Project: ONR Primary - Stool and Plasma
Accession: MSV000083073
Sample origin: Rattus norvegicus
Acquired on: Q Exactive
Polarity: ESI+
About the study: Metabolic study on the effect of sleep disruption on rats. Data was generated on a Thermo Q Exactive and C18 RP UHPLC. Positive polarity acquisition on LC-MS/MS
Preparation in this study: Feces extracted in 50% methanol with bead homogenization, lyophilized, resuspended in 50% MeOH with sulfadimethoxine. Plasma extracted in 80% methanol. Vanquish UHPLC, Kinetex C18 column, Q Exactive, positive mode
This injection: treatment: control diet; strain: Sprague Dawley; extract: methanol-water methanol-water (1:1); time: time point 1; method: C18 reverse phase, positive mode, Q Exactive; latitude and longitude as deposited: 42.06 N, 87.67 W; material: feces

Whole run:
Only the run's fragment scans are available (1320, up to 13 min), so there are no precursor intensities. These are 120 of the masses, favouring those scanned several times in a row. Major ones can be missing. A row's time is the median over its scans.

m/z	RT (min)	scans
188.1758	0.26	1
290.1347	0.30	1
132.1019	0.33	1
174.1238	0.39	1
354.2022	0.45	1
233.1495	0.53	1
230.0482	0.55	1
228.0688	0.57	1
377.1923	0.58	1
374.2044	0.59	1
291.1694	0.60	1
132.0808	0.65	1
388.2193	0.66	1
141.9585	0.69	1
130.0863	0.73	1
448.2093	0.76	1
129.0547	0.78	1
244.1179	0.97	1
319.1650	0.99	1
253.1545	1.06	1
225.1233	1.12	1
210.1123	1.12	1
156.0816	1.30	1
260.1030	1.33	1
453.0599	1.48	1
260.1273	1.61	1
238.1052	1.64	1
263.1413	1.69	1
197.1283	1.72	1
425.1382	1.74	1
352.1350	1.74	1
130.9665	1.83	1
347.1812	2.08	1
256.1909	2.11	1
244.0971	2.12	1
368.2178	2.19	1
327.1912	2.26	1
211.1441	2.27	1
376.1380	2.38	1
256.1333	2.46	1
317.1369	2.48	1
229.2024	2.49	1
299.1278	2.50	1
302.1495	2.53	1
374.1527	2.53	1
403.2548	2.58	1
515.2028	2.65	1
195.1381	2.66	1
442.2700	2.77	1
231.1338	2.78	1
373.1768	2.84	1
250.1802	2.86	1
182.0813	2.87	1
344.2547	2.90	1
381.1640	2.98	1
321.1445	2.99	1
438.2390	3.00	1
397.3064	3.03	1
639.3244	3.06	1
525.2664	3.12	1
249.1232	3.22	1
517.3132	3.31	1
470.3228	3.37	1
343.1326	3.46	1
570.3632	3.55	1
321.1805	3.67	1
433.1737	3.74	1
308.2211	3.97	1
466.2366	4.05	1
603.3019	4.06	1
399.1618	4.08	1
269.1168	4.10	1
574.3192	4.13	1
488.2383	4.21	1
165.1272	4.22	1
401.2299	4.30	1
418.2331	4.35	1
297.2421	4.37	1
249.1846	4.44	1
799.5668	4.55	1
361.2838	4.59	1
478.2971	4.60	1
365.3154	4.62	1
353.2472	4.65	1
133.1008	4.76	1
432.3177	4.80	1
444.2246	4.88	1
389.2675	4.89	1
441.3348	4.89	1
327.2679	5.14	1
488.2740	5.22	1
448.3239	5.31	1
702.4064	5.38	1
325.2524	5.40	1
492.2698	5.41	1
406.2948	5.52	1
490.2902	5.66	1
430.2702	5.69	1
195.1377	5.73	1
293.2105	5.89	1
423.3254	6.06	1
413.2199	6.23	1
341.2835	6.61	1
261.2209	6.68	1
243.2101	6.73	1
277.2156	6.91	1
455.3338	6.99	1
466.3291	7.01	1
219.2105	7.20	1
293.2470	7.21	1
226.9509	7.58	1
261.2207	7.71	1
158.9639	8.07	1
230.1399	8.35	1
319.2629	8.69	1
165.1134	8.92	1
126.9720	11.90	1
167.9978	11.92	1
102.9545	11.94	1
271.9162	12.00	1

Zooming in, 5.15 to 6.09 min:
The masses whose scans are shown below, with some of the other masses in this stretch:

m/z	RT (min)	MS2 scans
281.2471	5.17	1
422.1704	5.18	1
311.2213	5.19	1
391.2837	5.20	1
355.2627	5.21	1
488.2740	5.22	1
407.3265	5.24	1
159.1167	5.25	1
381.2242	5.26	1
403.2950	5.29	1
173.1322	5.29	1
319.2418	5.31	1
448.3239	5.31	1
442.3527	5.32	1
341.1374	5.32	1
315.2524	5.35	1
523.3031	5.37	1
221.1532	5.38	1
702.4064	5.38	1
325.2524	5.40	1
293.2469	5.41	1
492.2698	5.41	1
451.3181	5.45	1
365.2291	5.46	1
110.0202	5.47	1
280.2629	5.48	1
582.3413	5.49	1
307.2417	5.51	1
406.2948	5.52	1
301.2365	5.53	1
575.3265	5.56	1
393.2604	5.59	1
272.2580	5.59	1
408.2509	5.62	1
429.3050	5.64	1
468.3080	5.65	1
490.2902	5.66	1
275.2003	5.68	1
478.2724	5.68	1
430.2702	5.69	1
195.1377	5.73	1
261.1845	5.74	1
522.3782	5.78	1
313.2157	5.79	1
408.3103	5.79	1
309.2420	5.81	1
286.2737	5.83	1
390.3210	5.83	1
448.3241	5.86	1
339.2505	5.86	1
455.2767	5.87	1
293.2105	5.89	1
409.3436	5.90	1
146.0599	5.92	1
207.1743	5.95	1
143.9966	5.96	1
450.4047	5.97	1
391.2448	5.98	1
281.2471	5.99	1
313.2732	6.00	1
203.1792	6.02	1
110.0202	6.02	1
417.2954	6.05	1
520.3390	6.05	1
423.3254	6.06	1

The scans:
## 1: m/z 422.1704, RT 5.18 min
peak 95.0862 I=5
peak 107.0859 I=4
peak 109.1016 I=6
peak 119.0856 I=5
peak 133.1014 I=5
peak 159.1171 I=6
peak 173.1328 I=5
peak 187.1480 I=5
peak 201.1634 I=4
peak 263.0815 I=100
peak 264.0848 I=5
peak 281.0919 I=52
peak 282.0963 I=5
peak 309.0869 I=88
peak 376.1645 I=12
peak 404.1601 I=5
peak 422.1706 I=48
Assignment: Ion C23H24N3O5+, likely [M+H]+ of C23H23N3O5; structure open.
Assigned peaks: 422.1706: precursor; 404.1601: C23H22N3O4+ (H2O lost); 376.1645: C22H22N3O3+ (CH2O2 lost); 309.0869: C17H13N2O4+ (C6H11NO lost); 281.0919: C16H13N2O3+ (C7H11NO2 lost); 263.0815: C16H11N2O2+ (C7H13NO3 lost); 187.1480: C14H19+; 173.1328: C13H17+; 159.1171: C12H15+; 133.1014: C10H13+; 119.0856: C9H11+; 109.1016: C8H13+; 107.0859: C8H11+; 95.0862: C7H11+

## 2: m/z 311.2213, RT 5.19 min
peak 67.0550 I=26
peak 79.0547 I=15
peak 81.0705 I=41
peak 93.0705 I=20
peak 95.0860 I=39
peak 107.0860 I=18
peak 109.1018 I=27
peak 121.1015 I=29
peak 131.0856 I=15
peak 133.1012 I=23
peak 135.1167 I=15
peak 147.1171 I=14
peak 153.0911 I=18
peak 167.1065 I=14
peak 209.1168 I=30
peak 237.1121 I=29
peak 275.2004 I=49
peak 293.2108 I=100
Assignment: The ion is C18H31O4+.
Assigned peaks: 293.2108: C18H29O3+ (H2O lost); 275.2004: C18H27O2+ (2 H2O lost); 209.1168: C12H17O3+ (C6H14O lost); 167.1065: C10H15O2+ (C8H16O2 lost); 153.0911: C9H13O2+ (C9H18O2 lost); 147.1171: C11H15+ (C7H16O4 lost); 135.1167: C10H15+ (C8H16O4 lost); 133.1012: C10H13+ (C8H18O4 lost); 131.0856: C10H11+; 121.1015: C9H13+ (C9H18O4 lost); 109.1018: C8H13+; 107.0860: C8H11+; 95.0860: C7H11+; 93.0705: C7H9+; 81.0705: C6H9+; 79.0547: C6H7+; 67.0550: C5H7+

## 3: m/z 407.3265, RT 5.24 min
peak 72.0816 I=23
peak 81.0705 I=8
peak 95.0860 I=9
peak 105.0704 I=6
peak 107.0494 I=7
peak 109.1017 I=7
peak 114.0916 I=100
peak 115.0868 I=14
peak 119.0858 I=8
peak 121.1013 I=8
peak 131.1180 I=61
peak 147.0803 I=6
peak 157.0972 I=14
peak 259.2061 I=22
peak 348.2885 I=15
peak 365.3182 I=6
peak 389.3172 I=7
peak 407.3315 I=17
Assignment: Ion C24H43N2O3+, likely [M+H]+ of C24H42N2O3; structure open.
Assigned peaks: 407.3315: precursor; 389.3172: C24H41N2O2+ (H2O lost); 365.3182: C22H41N2O2+ (C2H2O lost); 259.2061: C18H27O+ (C6H16N2O2 lost); 157.0972: C7H13N2O2+; 147.0803: C10H11O+; 131.1180: C6H15N2O+; 121.1013: C9H13+; 119.0858: C9H11+; 115.0868: C5H11N2O+; 114.0916: C6H12NO+; 109.1017: C8H13+; 107.0494: C7H7O+; 105.0704: C8H9+; 95.0860: C7H11+; 81.0705: C6H9+; 72.0816: C4H10N+

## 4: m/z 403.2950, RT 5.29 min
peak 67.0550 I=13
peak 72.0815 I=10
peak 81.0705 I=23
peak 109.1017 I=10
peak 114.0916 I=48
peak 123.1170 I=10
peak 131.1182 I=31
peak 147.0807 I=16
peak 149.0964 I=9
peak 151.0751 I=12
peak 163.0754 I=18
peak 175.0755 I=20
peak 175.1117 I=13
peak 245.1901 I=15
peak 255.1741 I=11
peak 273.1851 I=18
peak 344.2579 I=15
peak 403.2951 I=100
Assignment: Best ion formula, uncertain: C24H39N2O3+.
Assigned peaks: 403.2951: precursor; 344.2579: C22H34NO2+ (C2H5NO lost); 273.1851: C18H25O2+ (C6H14N2O lost); 255.1741: C18H23O+ (C6H16N2O2 lost); 245.1901: C17H25O+ (C7H14N2O2 lost); 175.1117: C12H15O+; 175.0755: C11H11O2+; 163.0754: C10H11O2+; 151.0751: C9H11O2+; 149.0964: C10H13O+; 147.0807: C10H11O+; 131.1182: C6H15N2O+; 123.1170: C9H15+; 114.0916: C6H12NO+; 109.1017: C8H13+; 81.0705: C6H9+; 72.0815: C4H10N+; 67.0550: C5H7+

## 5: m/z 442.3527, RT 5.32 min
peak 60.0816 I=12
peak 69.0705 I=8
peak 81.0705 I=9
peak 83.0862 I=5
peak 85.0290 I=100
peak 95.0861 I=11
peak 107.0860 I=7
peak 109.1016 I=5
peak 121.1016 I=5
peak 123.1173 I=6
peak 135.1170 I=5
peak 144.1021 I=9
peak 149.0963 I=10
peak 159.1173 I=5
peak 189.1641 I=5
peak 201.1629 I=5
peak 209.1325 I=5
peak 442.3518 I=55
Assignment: acylcarnitine; CAR 18:1;O; C25H47NO5; [M+H]+.
Assigned peaks: 442.3518: precursor; 209.1325: C16H17+; 189.1641: C14H21+; 159.1173: C12H15+; 149.0963: C10H13O+; 144.1021: C7H14NO2+; 135.1170: C10H15+; 123.1173: C9H15+; 121.1016: C9H13+; 109.1016: C8H13+; 107.0860: C8H11+; 95.0861: C7H11+; 85.0290: C4H5O2+; 83.0862: C6H11+; 81.0705: C6H9+; 69.0705: C5H9+; 60.0816: C3H10N+

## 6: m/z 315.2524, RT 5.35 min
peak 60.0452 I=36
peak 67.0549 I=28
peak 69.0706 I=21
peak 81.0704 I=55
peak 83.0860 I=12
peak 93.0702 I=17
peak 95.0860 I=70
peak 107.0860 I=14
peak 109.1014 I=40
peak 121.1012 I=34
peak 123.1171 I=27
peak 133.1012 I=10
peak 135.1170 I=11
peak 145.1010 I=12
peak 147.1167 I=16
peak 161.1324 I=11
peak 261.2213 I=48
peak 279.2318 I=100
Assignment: The ion is C18H35O4+.
Assigned peaks: 279.2318: C18H31O2+ (2 H2O lost); 261.2213: C18H29O+ (3 H2O lost); 161.1324: C12H17+; 147.1167: C11H15+; 145.1010: C11H13+; 135.1170: C10H15+; 133.1012: C10H13+; 123.1171: C9H15+ (C9H20O4 lost); 121.1012: C9H13+; 109.1014: C8H13+; 107.0860: C8H11+; 95.0860: C7H11+; 93.0702: C7H9+; 83.0860: C6H11+; 81.0704: C6H9+; 69.0706: C5H9+; 67.0549: C5H7+

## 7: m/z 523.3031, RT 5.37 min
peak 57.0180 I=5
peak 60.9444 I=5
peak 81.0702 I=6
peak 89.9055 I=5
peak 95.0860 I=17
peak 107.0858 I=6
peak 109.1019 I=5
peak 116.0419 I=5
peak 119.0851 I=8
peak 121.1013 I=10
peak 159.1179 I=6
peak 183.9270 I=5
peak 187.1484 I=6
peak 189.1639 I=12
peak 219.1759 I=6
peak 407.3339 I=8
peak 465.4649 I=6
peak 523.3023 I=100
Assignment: Ion C30H44NaO6+, likely [M+Na]+ of C30H44O6; structure open. This ion alone may not settle the call.
Assigned peaks: 523.3023: precursor; 189.1639: C14H21+; 187.1484: C14H19+; 159.1179: C12H15+; 121.1013: C9H13+; 119.0851: C9H11+; 109.1019: C8H13+; 107.0858: C8H11+; 95.0860: C7H11+; 81.0702: C6H9+

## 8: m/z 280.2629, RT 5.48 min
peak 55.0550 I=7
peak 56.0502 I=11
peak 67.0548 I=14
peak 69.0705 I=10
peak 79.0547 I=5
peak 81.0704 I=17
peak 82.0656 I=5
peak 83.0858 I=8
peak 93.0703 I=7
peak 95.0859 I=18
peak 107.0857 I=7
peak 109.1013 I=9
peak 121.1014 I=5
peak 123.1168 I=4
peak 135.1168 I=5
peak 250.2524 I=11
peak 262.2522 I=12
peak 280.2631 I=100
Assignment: The ion is C18H34NO+.
Assigned peaks: 280.2631: precursor; 262.2522: C18H32N+ (H2O lost); 250.2524: C17H32N+ (CH2O lost); 135.1168: C10H15+ (C8H19NO lost); 123.1168: C9H15+ (C9H19NO lost); 121.1014: C9H13+ (C9H21NO lost); 109.1013: C8H13+ (C10H21NO lost); 107.0857: C8H11+ (C10H23NO lost); 95.0859: C7H11+ (C11H23NO lost); 93.0703: C7H9+ (C11H25NO lost); 83.0858: C6H11+ (C12H23NO lost); 82.0656: C5H8N+ (C13H26O lost); 81.0704: C6H9+ (C12H25NO lost); 79.0547: C6H7+; 69.0705: C5H9+; 67.0548: C5H7+; 56.0502: C3H6N+; 55.0550: C4H7+

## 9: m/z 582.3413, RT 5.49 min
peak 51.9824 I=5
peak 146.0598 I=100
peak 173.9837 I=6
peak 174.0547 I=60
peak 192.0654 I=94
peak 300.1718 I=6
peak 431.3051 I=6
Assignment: Ion C34H48NO7+, likely [M+H]+ of C34H47NO7; structure open. Class: Steroids and steroid derivatives.
Chance of each structure for C34H47NO7 [M+H]+: CC(CCC(=O)O)C1CCC2C3C(O)CC4CC(OC(=O)CC5C(=O)Nc6ccccc65)CCC4(C)C3CC(O)C12C (in silico) (17%); none of these (83%)
Assigned peaks: 192.0654: C10H10NO3+; 174.0547: C10H8NO2+; 146.0598: C9H8NO+

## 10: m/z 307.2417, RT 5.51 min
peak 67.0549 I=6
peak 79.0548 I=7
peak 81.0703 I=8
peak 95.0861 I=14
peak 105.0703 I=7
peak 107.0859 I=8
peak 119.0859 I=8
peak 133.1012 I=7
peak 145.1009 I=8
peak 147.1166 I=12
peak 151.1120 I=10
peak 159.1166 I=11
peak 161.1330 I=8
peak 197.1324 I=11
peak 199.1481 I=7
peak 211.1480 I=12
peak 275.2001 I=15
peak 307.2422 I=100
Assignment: The ion is C23H31+. May be an in-source fragment.
Assigned peaks: 307.2422: precursor; 211.1480: C16H19+ (C7H12 lost); 199.1481: C15H19+ (C8H12 lost); 197.1324: C15H17+ (C8H14 lost); 161.1330: C12H17+ (C11H14 lost); 159.1166: C12H15+ (C11H16 lost); 147.1166: C11H15+ (C12H16 lost); 145.1009: C11H13+ (C12H18 lost); 133.1012: C10H13+ (C13H18 lost); 119.0859: C9H11+ (C14H20 lost); 107.0859: C8H11+; 105.0703: C8H9+; 95.0861: C7H11+; 81.0703: C6H9+; 79.0548: C6H7+; 67.0549: C5H7+

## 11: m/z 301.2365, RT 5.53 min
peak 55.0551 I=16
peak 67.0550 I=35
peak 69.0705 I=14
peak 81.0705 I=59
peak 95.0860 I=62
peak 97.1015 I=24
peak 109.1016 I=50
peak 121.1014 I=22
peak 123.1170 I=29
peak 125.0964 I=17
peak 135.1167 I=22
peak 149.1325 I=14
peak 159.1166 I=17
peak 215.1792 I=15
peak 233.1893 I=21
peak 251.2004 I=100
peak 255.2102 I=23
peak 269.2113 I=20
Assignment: Ion C17H33O4+, likely [M+H]+ of C17H32O4; structure open.
Chance of each structure for C17H32O4 [M+H]+: methyl 16-hydroxy-9-oxohexadecanoate, COC(=O)CCCCCCCC(=O)CCCCCCCO (49%); methyl 16-hydroxy-8-oxohexadecanoate, COC(=O)CCCCCCC(=O)CCCCCCCCO (5%); none of these (46%)
Assigned peaks: 269.2113: C16H29O3+ (CH4O lost); 251.2004: C16H27O2+; 233.1893: C16H25O+; 215.1792: C16H23+; 159.1166: C12H15+; 149.1325: C11H17+; 135.1167: C10H15+; 125.0964: C8H13O+ (C9H20O3 lost); 123.1170: C9H15+ (C8H18O4 lost); 121.1014: C9H13+; 109.1016: C8H13+ (C9H20O4 lost); 97.1015: C7H13+; 95.0860: C7H11+; 81.0705: C6H9+; 69.0705: C5H9+; 67.0550: C5H7+; 55.0551: C4H7+

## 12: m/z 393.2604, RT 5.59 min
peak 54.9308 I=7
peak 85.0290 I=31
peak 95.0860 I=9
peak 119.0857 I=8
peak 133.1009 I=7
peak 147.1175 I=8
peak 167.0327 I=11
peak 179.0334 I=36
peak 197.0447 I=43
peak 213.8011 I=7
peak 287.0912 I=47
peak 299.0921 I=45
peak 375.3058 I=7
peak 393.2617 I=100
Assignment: By mass alone: 147.1175 C11H15+, 133.1009 C10H13+, 119.0857 C9H11+, 95.0860 C7H11+, 85.0290 C4H5O2+.

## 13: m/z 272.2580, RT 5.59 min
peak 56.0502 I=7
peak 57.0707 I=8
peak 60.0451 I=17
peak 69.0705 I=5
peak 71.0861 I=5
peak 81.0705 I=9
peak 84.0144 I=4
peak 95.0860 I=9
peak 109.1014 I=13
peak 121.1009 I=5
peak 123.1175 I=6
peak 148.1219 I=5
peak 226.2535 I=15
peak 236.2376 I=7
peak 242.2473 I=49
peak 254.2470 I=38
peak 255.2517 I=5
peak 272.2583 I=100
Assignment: The ion is C16H34NO2+.
Assigned peaks: 272.2583: precursor; 242.2473: C15H32NO+ (CH2O lost); 236.2376: C16H30N+ (2 H2O lost); 226.2535: C15H32N+ (CH2O2 lost); 123.1175: C9H15+; 121.1009: C9H13+; 109.1014: C8H13+; 95.0860: C7H11+; 81.0705: C6H9+; 71.0861: C5H11+; 69.0705: C5H9+; 60.0451: C2H6NO+; 57.0707: C4H9+; 56.0502: C3H6N+

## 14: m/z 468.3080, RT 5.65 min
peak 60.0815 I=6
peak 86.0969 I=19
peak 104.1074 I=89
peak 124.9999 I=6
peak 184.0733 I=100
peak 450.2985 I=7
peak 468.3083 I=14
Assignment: Fragments are those of a lysophosphatidylcholine. Mass fits LPC 14:0, C22H46NO7P, as [M+H]+.
Assigned peaks: 468.3083: precursor; 450.2985: C22H45NO6P+ (H2O lost); 184.0733: C5H15NO4P+; 124.9999: C2H6O4P+; 104.1074: C5H14NO+; 86.0969: C5H12N+; 60.0815: C3H10N+

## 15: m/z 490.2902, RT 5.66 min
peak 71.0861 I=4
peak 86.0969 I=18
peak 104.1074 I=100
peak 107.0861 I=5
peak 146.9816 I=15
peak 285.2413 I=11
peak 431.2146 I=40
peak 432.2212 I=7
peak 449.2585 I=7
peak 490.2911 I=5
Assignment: Comes out with scan 14, and the two masses fit one molecule, C22H46NO7P, as [M+H]+ there and [M+Na]+ here. Lipid LPC 14:0 (C22H46NO7P, [M+Na]+), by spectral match. The spectrum gives chain length, not branching or attachment site.
Assigned peaks: 490.2911: precursor; 146.9816: C2H5NaO4P+; 104.1074: C5H14NO+; 86.0969: C5H12N+

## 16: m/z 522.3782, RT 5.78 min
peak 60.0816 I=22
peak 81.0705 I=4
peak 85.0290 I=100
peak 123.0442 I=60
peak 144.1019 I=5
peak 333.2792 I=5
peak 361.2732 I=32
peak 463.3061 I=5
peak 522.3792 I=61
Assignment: Ion C30H52NO6+, likely [M+H]+ of C30H51NO6; structure open.
Chance of each structure for C30H51NO6 [M+H]+: C[N+](C)(C)CC(CC(=O)[O-])OC(=O)CCCCCCCCCCCCCCCCc1cc(O)cc(O)c1 (in silico) (18%); CC(CCCCCCCCCCCCCCc1cc(O)cc(O)c1)C(=O)OC(CC(=O)[O-])C[N+](C)(C)C (in silico) (3%); none of these (79%)
Assigned peaks: 522.3792: precursor; 463.3061: C27H43O6+ (C3H9N lost); 361.2732: C23H37O3+ (C7H15NO3 lost); 333.2792: C22H37O2+ (C8H15NO4 lost); 144.1019: C7H14NO2+; 123.0442: C7H7O2+; 85.0290: C4H5O2+; 81.0705: C6H9+; 60.0816: C3H10N+

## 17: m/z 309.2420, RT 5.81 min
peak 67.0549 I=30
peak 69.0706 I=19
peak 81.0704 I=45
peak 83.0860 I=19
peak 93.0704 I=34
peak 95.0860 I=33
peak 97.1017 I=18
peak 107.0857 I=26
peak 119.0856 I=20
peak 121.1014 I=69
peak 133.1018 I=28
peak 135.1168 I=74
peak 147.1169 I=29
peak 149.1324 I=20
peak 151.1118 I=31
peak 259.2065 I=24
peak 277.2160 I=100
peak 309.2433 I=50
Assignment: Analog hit: FA 18:1;O methyl ester | [M+H-H2O]+ | delta +13.9793 | +O -H2. Ion formula C19H33O3+. The formula is firmer than the structure.
Assigned peaks: 309.2433: precursor; 277.2160: C18H29O2+ (CH4O lost); 259.2065: C18H27O+; 151.1118: C10H15O+ (C9H18O2 lost); 149.1324: C11H17+ (C8H16O3 lost); 147.1169: C11H15+ (C8H18O3 lost); 135.1168: C10H15+ (C9H18O3 lost); 133.1018: C10H13+ (C9H20O3 lost); 121.1014: C9H13+ (C10H20O3 lost); 119.0856: C9H11+ (C10H22O3 lost); 107.0857: C8H11+; 97.1017: C7H13+; 95.0860: C7H11+; 93.0704: C7H9+; 83.0860: C6H11+; 81.0704: C6H9+; 69.0706: C5H9+; 67.0549: C5H7+

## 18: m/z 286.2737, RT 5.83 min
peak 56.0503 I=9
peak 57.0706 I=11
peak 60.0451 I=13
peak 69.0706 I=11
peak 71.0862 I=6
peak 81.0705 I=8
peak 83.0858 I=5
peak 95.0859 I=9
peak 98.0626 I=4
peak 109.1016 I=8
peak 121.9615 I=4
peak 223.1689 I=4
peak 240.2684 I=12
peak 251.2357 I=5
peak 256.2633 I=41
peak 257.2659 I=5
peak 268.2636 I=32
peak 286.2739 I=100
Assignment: The ion is C17H36NO2+.
Assigned peaks: 286.2739: precursor; 268.2636: C17H34NO+ (H2O lost); 256.2633: C16H34NO+ (CH2O lost); 240.2684: C16H34N+ (CH2O2 lost); 109.1016: C8H13+; 95.0859: C7H11+; 83.0858: C6H11+; 81.0705: C6H9+; 71.0862: C5H11+; 69.0706: C5H9+; 60.0451: C2H6NO+; 57.0706: C4H9+; 56.0503: C3H6N+

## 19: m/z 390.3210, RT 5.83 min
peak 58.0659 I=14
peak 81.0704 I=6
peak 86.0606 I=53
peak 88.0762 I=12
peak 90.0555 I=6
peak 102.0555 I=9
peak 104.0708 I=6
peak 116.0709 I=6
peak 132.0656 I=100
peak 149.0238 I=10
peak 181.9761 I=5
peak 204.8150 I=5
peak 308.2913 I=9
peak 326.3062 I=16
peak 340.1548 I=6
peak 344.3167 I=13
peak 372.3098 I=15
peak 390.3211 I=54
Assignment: Ion C21H44NO5+, likely [M+H]+ of C21H43NO5; structure open.
Chance of each structure for C21H43NO5 [M+H]+: CCCCCCCCCCCCCCC(O)C(O)C(CO)NC(C)C(=O)O (in silico) (18%); none of these (82%)
Assigned peaks: 390.3211: precursor; 372.3098: C21H42NO4+ (H2O lost); 344.3167: C20H42NO3+ (CH2O2 lost); 326.3062: C20H40NO2+ (CH2O2 + H2O lost); 132.0656: C5H10NO3+; 116.0709: C5H10NO2+; 104.0708: C4H10NO2+; 102.0555: C4H8NO2+; 90.0555: C3H8NO2+; 88.0762: C4H10NO+; 86.0606: C4H8NO+; 81.0704: C6H9+; 58.0659: C3H8N+

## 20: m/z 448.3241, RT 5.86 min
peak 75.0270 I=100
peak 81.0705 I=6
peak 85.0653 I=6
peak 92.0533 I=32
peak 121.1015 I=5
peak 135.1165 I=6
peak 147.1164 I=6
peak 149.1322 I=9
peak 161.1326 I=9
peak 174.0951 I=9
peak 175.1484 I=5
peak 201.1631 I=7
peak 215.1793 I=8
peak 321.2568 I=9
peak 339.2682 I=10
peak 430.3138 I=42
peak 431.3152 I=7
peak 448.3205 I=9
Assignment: Best ion formula, uncertain: C27H46NO2S+.
Assigned peaks: 448.3205: precursor; 430.3138: C27H44NOS+ (H2O lost); 339.2682: C24H35O+; 321.2568: C24H33+; 215.1793: C16H23+; 175.1484: C13H19+; 174.0951: C8H16NOS+; 161.1326: C12H17+; 149.1322: C11H17+; 147.1164: C11H15+; 135.1165: C10H15+; 121.1015: C9H13+; 92.0533: C3H10NS+; 85.0653: C5H9O+; 81.0705: C6H9+; 75.0270: C3H7S+

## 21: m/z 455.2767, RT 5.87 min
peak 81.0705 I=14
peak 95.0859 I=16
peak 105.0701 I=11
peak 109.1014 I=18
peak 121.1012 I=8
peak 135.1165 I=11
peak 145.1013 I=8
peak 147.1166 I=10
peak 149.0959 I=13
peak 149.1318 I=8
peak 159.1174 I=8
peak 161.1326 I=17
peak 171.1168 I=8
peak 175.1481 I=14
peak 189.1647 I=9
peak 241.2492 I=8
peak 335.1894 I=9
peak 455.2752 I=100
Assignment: Best ion formula, uncertain: C26H40NaO5+. This ion alone may not settle the call.
Assigned peaks: 455.2752: precursor; 189.1647: C14H21+; 175.1481: C13H19+; 171.1168: C13H15+; 161.1326: C12H17+; 159.1174: C12H15+; 149.1318: C11H17+; 149.0959: C10H13O+; 147.1166: C11H15+; 145.1013: C11H13+; 135.1165: C10H15+; 121.1012: C9H13+; 109.1014: C8H13+; 105.0701: C8H9+; 95.0859: C7H11+; 81.0705: C6H9+

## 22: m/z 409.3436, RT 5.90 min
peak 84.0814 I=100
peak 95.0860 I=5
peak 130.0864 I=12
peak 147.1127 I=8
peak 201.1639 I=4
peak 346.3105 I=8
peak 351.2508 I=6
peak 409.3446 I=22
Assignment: Ion C24H45N2O3+, likely [M+H]+ of C24H44N2O3; structure open.
Assigned peaks: 409.3446: precursor; 346.3105: C23H40NO+ (CH5NO2 lost); 201.1639: C15H21+; 147.1127: C6H15N2O2+; 130.0864: C6H12NO2+; 95.0860: C7H11+; 84.0814: C5H10N+

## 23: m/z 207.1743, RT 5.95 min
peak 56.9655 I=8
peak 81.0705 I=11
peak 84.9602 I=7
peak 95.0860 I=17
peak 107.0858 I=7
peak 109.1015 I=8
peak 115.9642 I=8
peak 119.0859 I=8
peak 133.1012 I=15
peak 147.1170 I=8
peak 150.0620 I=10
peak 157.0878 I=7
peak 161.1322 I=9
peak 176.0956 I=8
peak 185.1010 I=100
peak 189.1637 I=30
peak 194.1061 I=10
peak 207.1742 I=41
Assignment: The ion is C14H23O+.

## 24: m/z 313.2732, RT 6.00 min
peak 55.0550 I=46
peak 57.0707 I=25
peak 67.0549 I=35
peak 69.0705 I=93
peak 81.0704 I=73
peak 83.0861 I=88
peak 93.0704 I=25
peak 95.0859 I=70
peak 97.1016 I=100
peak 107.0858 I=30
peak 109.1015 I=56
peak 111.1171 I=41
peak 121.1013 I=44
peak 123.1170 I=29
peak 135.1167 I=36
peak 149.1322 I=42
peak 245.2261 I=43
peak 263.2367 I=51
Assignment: The ion is C19H37O3+. Class: Fatty Acyls.
Assigned peaks: 263.2367: C18H31O+; 245.2261: C18H29+; 149.1322: C11H17+; 135.1167: C10H15+; 123.1170: C9H15+ (C10H22O3 lost); 121.1013: C9H13+; 111.1171: C8H15+; 109.1015: C8H13+; 107.0858: C8H11+; 97.1016: C7H13+; 95.0859: C7H11+; 93.0704: C7H9+; 83.0861: C6H11+; 81.0704: C6H9+; 69.0705: C5H9+; 67.0549: C5H7+; 57.0707: C4H9+; 55.0550: C4H7+

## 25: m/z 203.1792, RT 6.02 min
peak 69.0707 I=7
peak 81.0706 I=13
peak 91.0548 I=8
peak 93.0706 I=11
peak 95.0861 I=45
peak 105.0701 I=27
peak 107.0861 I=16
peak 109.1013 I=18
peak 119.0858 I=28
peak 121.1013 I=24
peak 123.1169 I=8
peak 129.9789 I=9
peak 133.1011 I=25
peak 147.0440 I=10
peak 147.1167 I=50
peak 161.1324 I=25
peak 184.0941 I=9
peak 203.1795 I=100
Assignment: The ion is C15H23+.
Assigned peaks: 203.1795: precursor; 161.1324: C12H17+ (C3H6 lost); 147.1167: C11H15+ (C4H8 lost); 133.1011: C10H13+ (C5H10 lost); 123.1169: C9H15+ (C6H8 lost); 121.1013: C9H13+ (C6H10 lost); 119.0858: C9H11+ (C6H12 lost); 109.1013: C8H13+ (C7H10 lost); 107.0861: C8H11+ (C7H12 lost); 105.0701: C8H9+ (C7H14 lost); 95.0861: C7H11+ (C8H12 lost); 93.0706: C7H9+ (C8H14 lost); 91.0548: C7H7+ (C8H16 lost); 81.0706: C6H9+ (C9H14 lost); 69.0707: C5H9+ (C10H14 lost)

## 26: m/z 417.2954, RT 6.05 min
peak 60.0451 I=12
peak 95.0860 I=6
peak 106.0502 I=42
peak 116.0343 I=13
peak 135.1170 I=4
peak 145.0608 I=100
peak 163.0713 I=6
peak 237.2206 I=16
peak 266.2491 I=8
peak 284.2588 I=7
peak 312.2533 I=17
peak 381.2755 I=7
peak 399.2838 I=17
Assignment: Ion C21H41N2O6+, likely [M+H]+ of C21H40N2O6; structure open. Class: Carboxylic acids and derivatives.
Chance of each structure for C21H40N2O6 [M+H]+: CCCCCCCCCCCCCC(O)CC(=O)NCC(=O)NC(CO)C(=O)O (in silico) (15%); CC(C)CCCCCCCCCCC(O)CC(=O)NCC(=O)NC(CO)C(=O)O (in silico) (6%); none of these (79%)
Assigned peaks: 381.2755: C21H37N2O4+ (2 H2O lost); 312.2533: C18H34NO3+ (C3H7NO3 lost); 284.2588: C17H34NO2+ (C4H7NO4 lost); 266.2491: C17H32NO+ (C4H9NO5 lost); 163.0713: C5H11N2O4+; 145.0608: C5H9N2O3+; 135.1170: C10H15+; 116.0343: C4H6NO3+; 106.0502: C3H8NO3+; 95.0860: C7H11+; 60.0451: C2H6NO+

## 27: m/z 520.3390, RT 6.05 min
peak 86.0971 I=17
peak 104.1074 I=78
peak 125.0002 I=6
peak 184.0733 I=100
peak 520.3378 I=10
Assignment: Fragments are those of a lysophosphatidylcholine. Mass fits LPC 18:2, C26H50NO7P, as [M+H]+.
Assigned peaks: 520.3378: precursor; 184.0733: C5H15NO4P+; 125.0002: C2H6O4P+; 104.1074: C5H14NO+; 86.0971: C5H12N+

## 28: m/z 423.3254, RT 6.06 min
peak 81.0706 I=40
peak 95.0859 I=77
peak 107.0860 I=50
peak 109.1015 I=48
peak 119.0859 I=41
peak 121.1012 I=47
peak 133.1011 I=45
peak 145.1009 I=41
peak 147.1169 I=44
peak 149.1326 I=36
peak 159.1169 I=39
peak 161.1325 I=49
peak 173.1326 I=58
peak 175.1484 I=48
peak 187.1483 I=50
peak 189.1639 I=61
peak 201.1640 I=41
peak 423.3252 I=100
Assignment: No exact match. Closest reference: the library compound, CC(=CCCC(C)C1CCC2(C)C3=CCC4C(C)(C)C(=O)CCC4(C)C3CCC12C)C(=O)O ([M+H-H2O]+ 437.3414), shifted by -14.0157 (-CH2). Ion formula C29H43O2+. Treat the relationship as a lead only.
Assigned peaks: 423.3252: precursor; 201.1640: C15H21+; 189.1639: C14H21+; 187.1483: C14H19+; 175.1484: C13H19+; 173.1326: C13H17+; 161.1325: C12H17+; 159.1169: C12H15+; 149.1326: C11H17+; 147.1169: C11H15+; 145.1009: C11H13+; 133.1011: C10H13+; 121.1012: C9H13+; 119.0859: C9H11+; 109.1015: C8H13+; 107.0860: C8H11+; 95.0859: C7H11+; 81.0706: C6H9+

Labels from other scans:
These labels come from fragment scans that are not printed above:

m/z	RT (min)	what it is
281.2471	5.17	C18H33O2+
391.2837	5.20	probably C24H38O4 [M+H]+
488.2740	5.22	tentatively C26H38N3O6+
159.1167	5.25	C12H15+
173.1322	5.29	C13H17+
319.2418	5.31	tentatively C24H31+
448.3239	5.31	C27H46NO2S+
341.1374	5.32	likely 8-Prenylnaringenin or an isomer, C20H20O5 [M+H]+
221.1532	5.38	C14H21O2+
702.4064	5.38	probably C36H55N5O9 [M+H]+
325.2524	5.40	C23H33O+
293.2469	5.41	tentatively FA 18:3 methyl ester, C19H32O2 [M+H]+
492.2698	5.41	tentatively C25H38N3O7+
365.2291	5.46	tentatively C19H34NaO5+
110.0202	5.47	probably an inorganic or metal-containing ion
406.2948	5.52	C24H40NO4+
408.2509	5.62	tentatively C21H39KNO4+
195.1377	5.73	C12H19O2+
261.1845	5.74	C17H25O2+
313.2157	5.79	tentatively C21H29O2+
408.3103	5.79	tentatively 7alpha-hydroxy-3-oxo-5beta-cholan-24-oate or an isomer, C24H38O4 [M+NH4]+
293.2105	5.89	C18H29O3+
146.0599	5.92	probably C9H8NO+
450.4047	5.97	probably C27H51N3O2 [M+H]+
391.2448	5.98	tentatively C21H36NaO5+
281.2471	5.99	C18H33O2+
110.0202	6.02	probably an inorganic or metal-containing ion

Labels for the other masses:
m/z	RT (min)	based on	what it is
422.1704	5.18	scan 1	probably C23H23N3O5 [M+H]+
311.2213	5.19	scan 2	C18H31O4+
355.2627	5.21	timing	probably [M+H-2H2O]+ of the molecule that gives 391.2837 (C24H38O4)
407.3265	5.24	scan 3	probably C24H42N2O3 [M+H]+
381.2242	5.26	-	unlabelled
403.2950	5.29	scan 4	tentatively C24H39N2O3+
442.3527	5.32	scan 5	CAR 18:1;O, C25H47NO5 [M+H]+
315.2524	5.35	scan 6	C18H35O4+
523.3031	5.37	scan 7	probably C30H44O6 [M+Na]+
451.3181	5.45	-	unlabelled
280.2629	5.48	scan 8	C18H34NO+
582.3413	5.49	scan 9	probably C34H47NO7 [M+H]+
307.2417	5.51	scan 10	probably C23H31+
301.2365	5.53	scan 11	probably C17H32O4 [M+H]+
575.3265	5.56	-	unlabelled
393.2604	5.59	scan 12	unlabelled
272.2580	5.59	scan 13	C16H34NO2+
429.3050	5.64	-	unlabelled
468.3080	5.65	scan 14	LPC 14:0, C22H46NO7P [M+H]+
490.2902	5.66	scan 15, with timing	probably [M+Na]+ of the molecule that gives 468.3080 (LPC 14:0)
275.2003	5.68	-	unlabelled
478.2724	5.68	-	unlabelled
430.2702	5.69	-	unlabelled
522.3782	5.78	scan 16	probably C30H51NO6 [M+H]+
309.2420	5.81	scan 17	C19H33O3+
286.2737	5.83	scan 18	C17H36NO2+
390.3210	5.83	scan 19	probably C21H43NO5 [M+H]+
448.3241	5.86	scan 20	tentatively C27H46NO2S+
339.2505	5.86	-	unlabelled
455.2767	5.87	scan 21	tentatively C26H40NaO5+
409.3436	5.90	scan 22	probably C24H44N2O3 [M+H]+
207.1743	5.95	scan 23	probably C14H23O+
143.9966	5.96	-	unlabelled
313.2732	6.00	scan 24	C19H37O3+
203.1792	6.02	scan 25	C15H23+
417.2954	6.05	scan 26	probably C21H40N2O6 [M+H]+
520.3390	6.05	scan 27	LPC 18:2, C26H50NO7P [M+H]+
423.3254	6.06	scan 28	C29H43O2+

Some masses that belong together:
- At 5.20 min, 2 masses probably come from one molecule, C24H38O4: 391.2837 [M+H]+ and 355.2627 [M+H-2H2O]+.
- At 5.65 min, 2 masses probably come from one molecule, LPC 14:0 (C22H46NO7P): 468.3080 [M+H]+ and 490.2902 [M+Na]+.